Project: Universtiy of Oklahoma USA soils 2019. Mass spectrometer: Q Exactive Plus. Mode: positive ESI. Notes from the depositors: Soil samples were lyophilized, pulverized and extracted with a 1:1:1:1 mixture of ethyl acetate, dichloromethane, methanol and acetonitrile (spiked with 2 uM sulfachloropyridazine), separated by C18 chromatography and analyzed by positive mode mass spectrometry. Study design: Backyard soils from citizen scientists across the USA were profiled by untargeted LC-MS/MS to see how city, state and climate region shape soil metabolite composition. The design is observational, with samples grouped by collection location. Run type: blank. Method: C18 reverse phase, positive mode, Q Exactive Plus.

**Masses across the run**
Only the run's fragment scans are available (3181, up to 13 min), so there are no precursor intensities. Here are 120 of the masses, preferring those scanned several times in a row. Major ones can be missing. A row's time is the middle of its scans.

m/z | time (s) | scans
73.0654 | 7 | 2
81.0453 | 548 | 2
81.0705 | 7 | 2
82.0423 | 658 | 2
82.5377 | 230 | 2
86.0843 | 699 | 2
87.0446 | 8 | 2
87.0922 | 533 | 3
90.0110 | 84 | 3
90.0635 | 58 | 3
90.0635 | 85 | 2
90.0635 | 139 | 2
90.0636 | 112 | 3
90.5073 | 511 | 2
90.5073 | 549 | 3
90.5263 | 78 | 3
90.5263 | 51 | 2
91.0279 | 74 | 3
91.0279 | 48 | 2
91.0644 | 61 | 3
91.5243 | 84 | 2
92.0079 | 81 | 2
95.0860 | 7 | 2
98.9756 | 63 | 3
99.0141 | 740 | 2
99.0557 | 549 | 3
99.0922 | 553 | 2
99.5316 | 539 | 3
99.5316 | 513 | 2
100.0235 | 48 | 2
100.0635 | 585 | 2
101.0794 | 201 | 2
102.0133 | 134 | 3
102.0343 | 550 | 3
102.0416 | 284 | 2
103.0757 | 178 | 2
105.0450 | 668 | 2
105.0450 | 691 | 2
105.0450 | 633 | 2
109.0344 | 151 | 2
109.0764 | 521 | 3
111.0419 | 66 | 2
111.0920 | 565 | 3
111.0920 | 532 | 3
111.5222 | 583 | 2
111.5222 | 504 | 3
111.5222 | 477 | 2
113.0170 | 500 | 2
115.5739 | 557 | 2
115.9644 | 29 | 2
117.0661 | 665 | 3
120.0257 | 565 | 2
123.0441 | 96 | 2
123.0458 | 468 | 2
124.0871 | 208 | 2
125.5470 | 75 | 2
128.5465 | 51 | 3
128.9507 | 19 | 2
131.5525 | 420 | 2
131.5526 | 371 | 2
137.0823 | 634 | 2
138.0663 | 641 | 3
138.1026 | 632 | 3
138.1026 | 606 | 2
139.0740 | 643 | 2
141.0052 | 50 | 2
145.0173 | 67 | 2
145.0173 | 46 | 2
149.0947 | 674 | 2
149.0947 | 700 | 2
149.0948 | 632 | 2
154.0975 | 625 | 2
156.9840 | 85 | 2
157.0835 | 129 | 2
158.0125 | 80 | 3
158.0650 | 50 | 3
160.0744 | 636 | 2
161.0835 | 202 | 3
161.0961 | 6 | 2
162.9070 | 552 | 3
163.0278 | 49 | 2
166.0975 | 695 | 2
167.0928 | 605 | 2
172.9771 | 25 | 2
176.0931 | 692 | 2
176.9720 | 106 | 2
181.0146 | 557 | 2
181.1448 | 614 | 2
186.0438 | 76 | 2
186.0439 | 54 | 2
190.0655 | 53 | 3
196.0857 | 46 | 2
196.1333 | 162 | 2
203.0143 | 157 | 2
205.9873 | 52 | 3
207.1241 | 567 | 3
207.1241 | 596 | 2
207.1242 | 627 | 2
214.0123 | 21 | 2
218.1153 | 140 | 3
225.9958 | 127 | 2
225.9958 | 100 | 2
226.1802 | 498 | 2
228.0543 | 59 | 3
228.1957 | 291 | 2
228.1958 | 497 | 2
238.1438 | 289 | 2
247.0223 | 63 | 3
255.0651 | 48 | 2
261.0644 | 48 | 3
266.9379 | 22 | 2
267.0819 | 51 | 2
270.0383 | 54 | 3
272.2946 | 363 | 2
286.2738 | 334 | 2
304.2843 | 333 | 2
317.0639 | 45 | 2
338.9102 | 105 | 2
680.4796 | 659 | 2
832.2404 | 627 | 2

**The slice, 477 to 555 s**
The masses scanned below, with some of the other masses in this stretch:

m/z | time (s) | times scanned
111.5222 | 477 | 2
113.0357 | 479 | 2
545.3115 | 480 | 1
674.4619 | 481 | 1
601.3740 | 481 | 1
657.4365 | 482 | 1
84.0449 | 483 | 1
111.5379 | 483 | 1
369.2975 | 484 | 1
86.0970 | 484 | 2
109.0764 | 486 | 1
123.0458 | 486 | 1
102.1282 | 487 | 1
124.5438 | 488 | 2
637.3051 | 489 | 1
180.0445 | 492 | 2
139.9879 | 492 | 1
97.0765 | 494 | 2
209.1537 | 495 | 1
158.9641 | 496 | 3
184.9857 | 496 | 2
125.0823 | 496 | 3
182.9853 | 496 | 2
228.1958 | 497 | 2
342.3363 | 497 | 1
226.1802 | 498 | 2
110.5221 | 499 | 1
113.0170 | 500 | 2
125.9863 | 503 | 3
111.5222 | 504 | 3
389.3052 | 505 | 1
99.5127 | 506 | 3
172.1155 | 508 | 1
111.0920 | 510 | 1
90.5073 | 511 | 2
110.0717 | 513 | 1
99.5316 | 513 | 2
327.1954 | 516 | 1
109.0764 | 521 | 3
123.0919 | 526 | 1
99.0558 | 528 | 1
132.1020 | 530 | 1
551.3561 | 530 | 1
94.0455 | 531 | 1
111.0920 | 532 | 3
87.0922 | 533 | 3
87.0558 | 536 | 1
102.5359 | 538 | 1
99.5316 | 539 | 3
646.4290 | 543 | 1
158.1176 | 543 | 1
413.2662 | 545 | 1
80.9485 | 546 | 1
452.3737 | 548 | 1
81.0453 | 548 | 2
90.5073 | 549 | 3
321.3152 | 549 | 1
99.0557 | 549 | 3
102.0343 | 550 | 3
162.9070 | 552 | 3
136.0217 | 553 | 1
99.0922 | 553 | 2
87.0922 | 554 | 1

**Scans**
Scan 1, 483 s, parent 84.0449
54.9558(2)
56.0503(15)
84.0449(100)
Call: Ion formula probably C4H6NO+. Confidence 0.56.
Peak formulas, by exact mass: 84.0449: C4H6NO+ precursor | 56.0503: C3H6N+ (loss of CO)

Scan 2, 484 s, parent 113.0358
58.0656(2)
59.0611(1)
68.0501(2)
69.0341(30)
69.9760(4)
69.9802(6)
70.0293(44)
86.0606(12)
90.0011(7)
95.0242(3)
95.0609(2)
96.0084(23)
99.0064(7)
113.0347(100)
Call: Tentatively Uracil, O=c1cc[nH]c(=O)[nH]1 (C4H4N2O2, [M+H]+). Confidence 0.51.
Possible structures for C4H4N2O2 [M+H]+ (probability): 0.51 Uracil, O=c1cc[nH]c(=O)[nH]1 | 0.49 something else
Peak formulas, by exact mass: 113.0347: C4H5N2O2+ precursor | 96.0084: C4H2NO2+ (loss of NH3) | 95.0242: C4H3N2O+ (loss of H2O) | 70.0293: C3H4NO+ (loss of HNCO)

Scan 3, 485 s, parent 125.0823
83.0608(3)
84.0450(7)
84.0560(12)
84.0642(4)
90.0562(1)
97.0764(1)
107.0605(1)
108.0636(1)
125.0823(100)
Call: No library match. No confident formula. Fragments with one fitting formula: 97.0764 C5H9N2+, 84.0450 C4H6NO+, 83.0608 C4H7N2+. Often a marker: 84.0450 (glutamate or glutamine fragment); isomers are possible.

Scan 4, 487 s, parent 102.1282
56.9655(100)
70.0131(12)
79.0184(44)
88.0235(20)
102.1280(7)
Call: Ion formula probably C6H16N+. The call may need more than this one scan. Some main peaks are unassigned, so the spectrum may be mixed.

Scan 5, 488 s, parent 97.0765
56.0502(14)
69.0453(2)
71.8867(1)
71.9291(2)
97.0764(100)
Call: Ion formula probably C5H9N2+. Confidence 0.55.
Peak formulas, by exact mass: 97.0764: C5H9N2+ precursor | 69.0453: C3H5N2+ (loss of C2H4) | 56.0502: C3H6N+ (loss of C2H3N)

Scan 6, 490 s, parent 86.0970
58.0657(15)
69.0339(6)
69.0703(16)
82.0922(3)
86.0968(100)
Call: Ion C5H12N+, likely [M+H]+ of C5H11N; structure open. Confidence 0.90.
Possible structures for C5H11N [M+H]+ (probability): 0.40 Piperidine, C1CCNCC1 | 0.10 3-methylbutan-1-imine, CC(C)CC=N | 0.04 2-methylbutan-1-imine, CCC(C)C=N | 0.46 something else
Peak formulas, by exact mass: 86.0968: C5H12N+ precursor | 69.0703: C5H9+ (loss of NH3) | 58.0657: C3H8N+ (loss of C2H4)

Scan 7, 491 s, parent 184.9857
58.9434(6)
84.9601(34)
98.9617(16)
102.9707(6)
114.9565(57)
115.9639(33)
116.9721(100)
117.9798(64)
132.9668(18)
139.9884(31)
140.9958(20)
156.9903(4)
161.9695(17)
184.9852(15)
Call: Likely inorganic or metal-containing ion. Confidence 0.80.

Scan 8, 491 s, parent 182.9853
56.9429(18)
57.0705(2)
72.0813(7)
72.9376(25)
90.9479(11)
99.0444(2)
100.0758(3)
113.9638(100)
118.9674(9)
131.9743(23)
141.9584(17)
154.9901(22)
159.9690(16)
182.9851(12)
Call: Likely inorganic or metal-containing ion. Confidence 0.80.

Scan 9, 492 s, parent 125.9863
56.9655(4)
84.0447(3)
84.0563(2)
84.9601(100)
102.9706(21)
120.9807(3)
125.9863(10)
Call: Likely calcium adduct ion: CaC3H4NO2+. Confidence 0.65.

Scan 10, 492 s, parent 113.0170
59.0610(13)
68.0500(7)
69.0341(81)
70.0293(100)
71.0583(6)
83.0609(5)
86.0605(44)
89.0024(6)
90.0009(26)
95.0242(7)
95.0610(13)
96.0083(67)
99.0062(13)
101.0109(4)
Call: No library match. No confident formula.

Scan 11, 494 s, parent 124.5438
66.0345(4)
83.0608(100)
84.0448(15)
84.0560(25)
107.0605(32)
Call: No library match. No confident formula.

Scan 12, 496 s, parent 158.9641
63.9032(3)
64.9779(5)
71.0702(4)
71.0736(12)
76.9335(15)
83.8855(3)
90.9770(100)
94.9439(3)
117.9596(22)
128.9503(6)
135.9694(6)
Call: Likely salt cluster ion. Confidence 0.80.

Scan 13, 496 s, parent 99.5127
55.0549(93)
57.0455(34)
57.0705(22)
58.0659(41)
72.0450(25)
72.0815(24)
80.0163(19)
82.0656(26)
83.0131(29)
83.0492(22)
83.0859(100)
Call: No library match. No confident formula.

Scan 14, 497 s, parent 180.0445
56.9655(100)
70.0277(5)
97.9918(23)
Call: Likely calcium adduct ion: CaC6H10N3O+. This scan alone may not settle the call. Confidence 0.92.

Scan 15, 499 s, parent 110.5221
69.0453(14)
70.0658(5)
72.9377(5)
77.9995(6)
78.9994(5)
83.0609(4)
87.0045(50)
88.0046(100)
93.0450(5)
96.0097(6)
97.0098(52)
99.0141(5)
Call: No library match. No confident formula.

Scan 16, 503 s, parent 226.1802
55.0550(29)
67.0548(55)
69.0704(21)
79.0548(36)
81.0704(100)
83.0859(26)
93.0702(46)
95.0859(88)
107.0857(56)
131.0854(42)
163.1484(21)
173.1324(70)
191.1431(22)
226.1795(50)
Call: Ion formula C13H24NO2+; adduct and structure open. Confidence 1.00.
Peak formulas, by exact mass: 226.1795: C13H24NO2+ precursor | 191.1431: C13H19O+ (loss of H2O + NH3) | 173.1324: C13H17+ (loss of 2 H2O + NH3) | 163.1484: C12H19+ (loss of CH5NO2) | 131.0854: C10H11+ | 107.0857: C8H11+ (loss of C5H13NO2) | 95.0859: C7H11+ (loss of C6H13NO2) | 93.0702: C7H9+ (loss of C6H15NO2) | 83.0859: C6H11+ (loss of C7H13NO2) | 81.0704: C6H9+ (loss of C7H15NO2) | 79.0548: C6H7+ (loss of C7H17NO2) | 69.0704: C5H9+ (loss of C8H15NO2) | 67.0548: C5H7+ (loss of C8H17NO2) | 55.0550: C4H7+ (loss of C9H17NO2)

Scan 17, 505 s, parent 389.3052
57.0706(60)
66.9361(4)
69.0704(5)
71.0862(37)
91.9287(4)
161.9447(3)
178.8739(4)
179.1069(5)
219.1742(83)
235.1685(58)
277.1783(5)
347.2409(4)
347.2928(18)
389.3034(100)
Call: Ion formula C25H41O3+; adduct and structure open. Confidence 0.98.
Peak formulas, by exact mass: 389.3034: C25H41O3+ precursor | 235.1685: C15H23O2+ (loss of C10H18O) | 219.1742: C15H23O+ (loss of C10H18O2) | 179.1069: C11H15O2+ | 71.0862: C5H11+ | 69.0704: C5H9+ | 57.0706: C4H9+

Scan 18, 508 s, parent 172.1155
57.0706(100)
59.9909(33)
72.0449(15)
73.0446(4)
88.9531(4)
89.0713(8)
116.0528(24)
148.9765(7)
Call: Ion C9H18NS+, likely [M+H]+ of C9H17NS; structure open. Confidence 0.97.
Possible structures for C9H17NS [M+H]+ (probability): 0.12 1-isothiocyanato-2,4,4-trimethylpentane, CC(CN=C=S)CC(C)(C)C | 0.11 1-isothiocyanatooctane, CCCCCCCCN=C=S | 0.09 CC(C)CCCCCN=C=S (in silico) | 0.03 1-isothiocyanato-2-methylheptane, CCCCCC(C)CN=C=S | 0.65 something else
Peak formulas, by exact mass: 116.0528: C5H10NS+ (loss of C4H8) | 59.9909: CH2NS+ (loss of C8H16) | 57.0706: C4H9+ (loss of C5H9NS)

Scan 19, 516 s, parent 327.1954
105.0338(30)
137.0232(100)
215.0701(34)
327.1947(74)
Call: Putatively Octabenzone (C21H26O3, [M+H]+): CCCCCCCCOc1ccc(C(=O)c2ccccc2)c(O)c1 Isomers are not excluded.
Peak formulas, by exact mass: 327.1947: C21H27O3+ precursor | 215.0701: C13H11O3+ (*Oc1ccc(C(=O)c2ccccc2)c(O)c1) | 137.0232: C7H5O3+ (loss of C14H22) | 105.0338: C7H5O+ benzoyl

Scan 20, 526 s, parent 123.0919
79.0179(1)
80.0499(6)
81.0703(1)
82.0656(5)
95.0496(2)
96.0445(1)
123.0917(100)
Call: Ion formula C7H11N2+; adduct and structure open. Confidence 0.99.
Peak formulas, by exact mass: 123.0917: C7H11N2+ precursor | 82.0656: C5H8N+ (loss of C2H3N) | 81.0703: C6H9+ (loss of CH2N2) | 80.0499: C5H6N+ (loss of C2H5N)

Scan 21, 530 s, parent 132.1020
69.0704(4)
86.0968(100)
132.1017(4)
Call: Ion C6H14NO2+, likely [M+H]+ of C6H13NO2; structure open. Confidence 0.98.
Peak formulas, by exact mass: 132.1017: C6H14NO2+ precursor | 86.0968: C5H12N+ (loss of CH2O2)

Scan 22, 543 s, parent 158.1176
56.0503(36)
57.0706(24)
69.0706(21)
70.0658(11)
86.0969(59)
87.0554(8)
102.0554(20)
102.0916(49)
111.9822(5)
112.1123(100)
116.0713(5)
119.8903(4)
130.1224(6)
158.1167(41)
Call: Ion C8H16NO2+, likely [M+H]+ of C8H15NO2; structure open. Confidence 0.92.
Peak formulas, by exact mass: 158.1167: C8H16NO2+ precursor | 130.1224: C7H16NO+ (loss of CO) | 116.0713: C5H10NO2+ (loss of C3H6) | 112.1123: C7H14N+ (loss of CH2O2) | 102.0916: C5H12NO+ (loss of C3H4O) | 102.0554: C4H8NO2+ (loss of C4H8) | 86.0969: C5H12N+ (loss of C3H4O2) | 70.0658: C4H8N+ (loss of C4H8O2) | 69.0706: C5H9+ (loss of C3H7NO2) | 57.0706: C4H9+ (loss of C4H7NO2) | 56.0503: C3H6N+ (loss of C5H10O2)

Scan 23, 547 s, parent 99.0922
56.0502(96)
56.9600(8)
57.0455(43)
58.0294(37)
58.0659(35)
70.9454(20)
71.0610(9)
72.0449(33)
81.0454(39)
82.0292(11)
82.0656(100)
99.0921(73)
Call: Ion formula C5H11N2+; adduct and structure open. Confidence 0.99.
Peak formulas, by exact mass: 99.0921: C5H11N2+ precursor | 82.0656: C5H8N+ (loss of NH3) | 71.0610: C3H7N2+ (loss of C2H4) | 58.0659: C3H8N+ (loss of C2H3N) | 57.0455: C2H5N2+ (loss of C3H6) | 56.0502: C3H6N+ (loss of C2H5N)

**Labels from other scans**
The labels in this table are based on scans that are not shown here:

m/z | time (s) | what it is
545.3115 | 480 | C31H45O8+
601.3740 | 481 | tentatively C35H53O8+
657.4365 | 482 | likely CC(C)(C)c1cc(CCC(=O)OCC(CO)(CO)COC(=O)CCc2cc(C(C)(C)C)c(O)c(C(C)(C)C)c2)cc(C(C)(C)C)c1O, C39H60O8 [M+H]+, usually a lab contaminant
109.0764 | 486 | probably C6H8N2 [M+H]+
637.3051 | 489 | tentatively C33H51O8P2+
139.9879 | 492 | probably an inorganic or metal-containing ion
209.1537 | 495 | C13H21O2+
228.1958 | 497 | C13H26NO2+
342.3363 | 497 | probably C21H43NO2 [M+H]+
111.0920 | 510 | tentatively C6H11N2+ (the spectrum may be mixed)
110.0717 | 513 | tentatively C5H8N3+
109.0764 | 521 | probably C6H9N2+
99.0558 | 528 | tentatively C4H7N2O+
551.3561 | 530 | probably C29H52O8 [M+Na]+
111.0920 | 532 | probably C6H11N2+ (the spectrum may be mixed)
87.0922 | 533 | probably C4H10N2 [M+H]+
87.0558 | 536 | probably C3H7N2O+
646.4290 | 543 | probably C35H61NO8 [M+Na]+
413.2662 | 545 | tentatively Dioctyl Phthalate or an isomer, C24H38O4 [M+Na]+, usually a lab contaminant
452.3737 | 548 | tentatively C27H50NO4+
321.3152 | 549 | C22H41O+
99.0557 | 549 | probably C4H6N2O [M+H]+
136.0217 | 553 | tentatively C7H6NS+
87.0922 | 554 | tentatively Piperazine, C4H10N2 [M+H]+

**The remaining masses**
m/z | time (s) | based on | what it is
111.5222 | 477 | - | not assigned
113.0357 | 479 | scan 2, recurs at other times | tentatively Uracil, C4H4N2O2 [M+H]+ (perhaps background, or a peak's tail)
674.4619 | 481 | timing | probably [M+NH4]+ of the molecule that gives 657.4365 (C39H60O8), usually a lab contaminant
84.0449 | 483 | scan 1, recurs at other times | tentatively C4H6NO+ (perhaps background, or a peak's tail)
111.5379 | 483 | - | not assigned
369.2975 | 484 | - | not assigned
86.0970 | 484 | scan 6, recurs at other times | probably C5H11N [M+H]+ (perhaps background, or a peak's tail)
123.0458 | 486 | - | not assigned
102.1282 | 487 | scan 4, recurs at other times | tentatively C6H16N+ (the spectrum may be mixed) (perhaps background, or a peak's tail)
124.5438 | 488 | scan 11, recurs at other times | not assigned (perhaps background, or a peak's tail)
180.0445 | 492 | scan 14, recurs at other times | probably a calcium adduct ion (perhaps background, or a peak's tail)
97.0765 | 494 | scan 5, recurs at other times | tentatively C5H9N2+ (perhaps background, or a peak's tail)
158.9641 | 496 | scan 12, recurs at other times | probably a salt cluster ion (perhaps background, or a peak's tail)
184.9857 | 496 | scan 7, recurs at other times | probably an inorganic or metal-containing ion (perhaps background, or a peak's tail)
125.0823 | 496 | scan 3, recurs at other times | not assigned (perhaps background, or a peak's tail)
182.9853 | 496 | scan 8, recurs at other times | probably an inorganic or metal-containing ion (perhaps background, or a peak's tail)
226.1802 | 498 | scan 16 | C13H24NO2+
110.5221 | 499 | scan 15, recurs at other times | not assigned (perhaps background, or a peak's tail)
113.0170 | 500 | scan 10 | not assigned
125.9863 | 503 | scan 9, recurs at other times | probably a calcium adduct ion (perhaps background, or a peak's tail)
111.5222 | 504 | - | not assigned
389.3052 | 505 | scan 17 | C25H41O3+
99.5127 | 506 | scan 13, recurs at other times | not assigned (perhaps background, or a peak's tail)
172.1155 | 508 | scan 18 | probably C9H17NS [M+H]+
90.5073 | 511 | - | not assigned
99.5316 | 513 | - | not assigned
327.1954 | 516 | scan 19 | putatively Octabenzone, C21H26O3 [M+H]+, usually a lab contaminant
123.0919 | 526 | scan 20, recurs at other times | C7H11N2+ (perhaps background, or a peak's tail)
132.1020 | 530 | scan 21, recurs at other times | probably C6H13NO2 [M+H]+ (perhaps background, or a peak's tail)
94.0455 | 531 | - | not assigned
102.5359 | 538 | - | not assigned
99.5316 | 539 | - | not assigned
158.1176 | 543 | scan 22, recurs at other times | probably C8H15NO2 [M+H]+ (perhaps background, or a peak's tail)
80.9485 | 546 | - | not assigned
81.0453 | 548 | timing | probably [M+H-H2O]+ of the molecule that gives 99.0557 (C4H6N2O)
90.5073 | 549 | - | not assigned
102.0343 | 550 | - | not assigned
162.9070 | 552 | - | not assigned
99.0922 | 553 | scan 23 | C5H11N2+

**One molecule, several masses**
- At 482 s, 2 masses probably come from one molecule, likely CC(C)(C)c1cc(CCC(=O)OCC(CO)(CO)COC(=O)CCc2cc(C(C)(C)C)c(O)c(C(C)(C)C)c2)cc(C(C)(C)C)c1O (C39H60O8), usually a lab contaminant: 657.4365 [M+H]+ and 674.4619 [M+NH4]+.
- At 549 s, 2 masses probably come from one molecule, C4H6N2O: 99.0557 [M+H]+ and 81.0453 [M+H-H2O]+.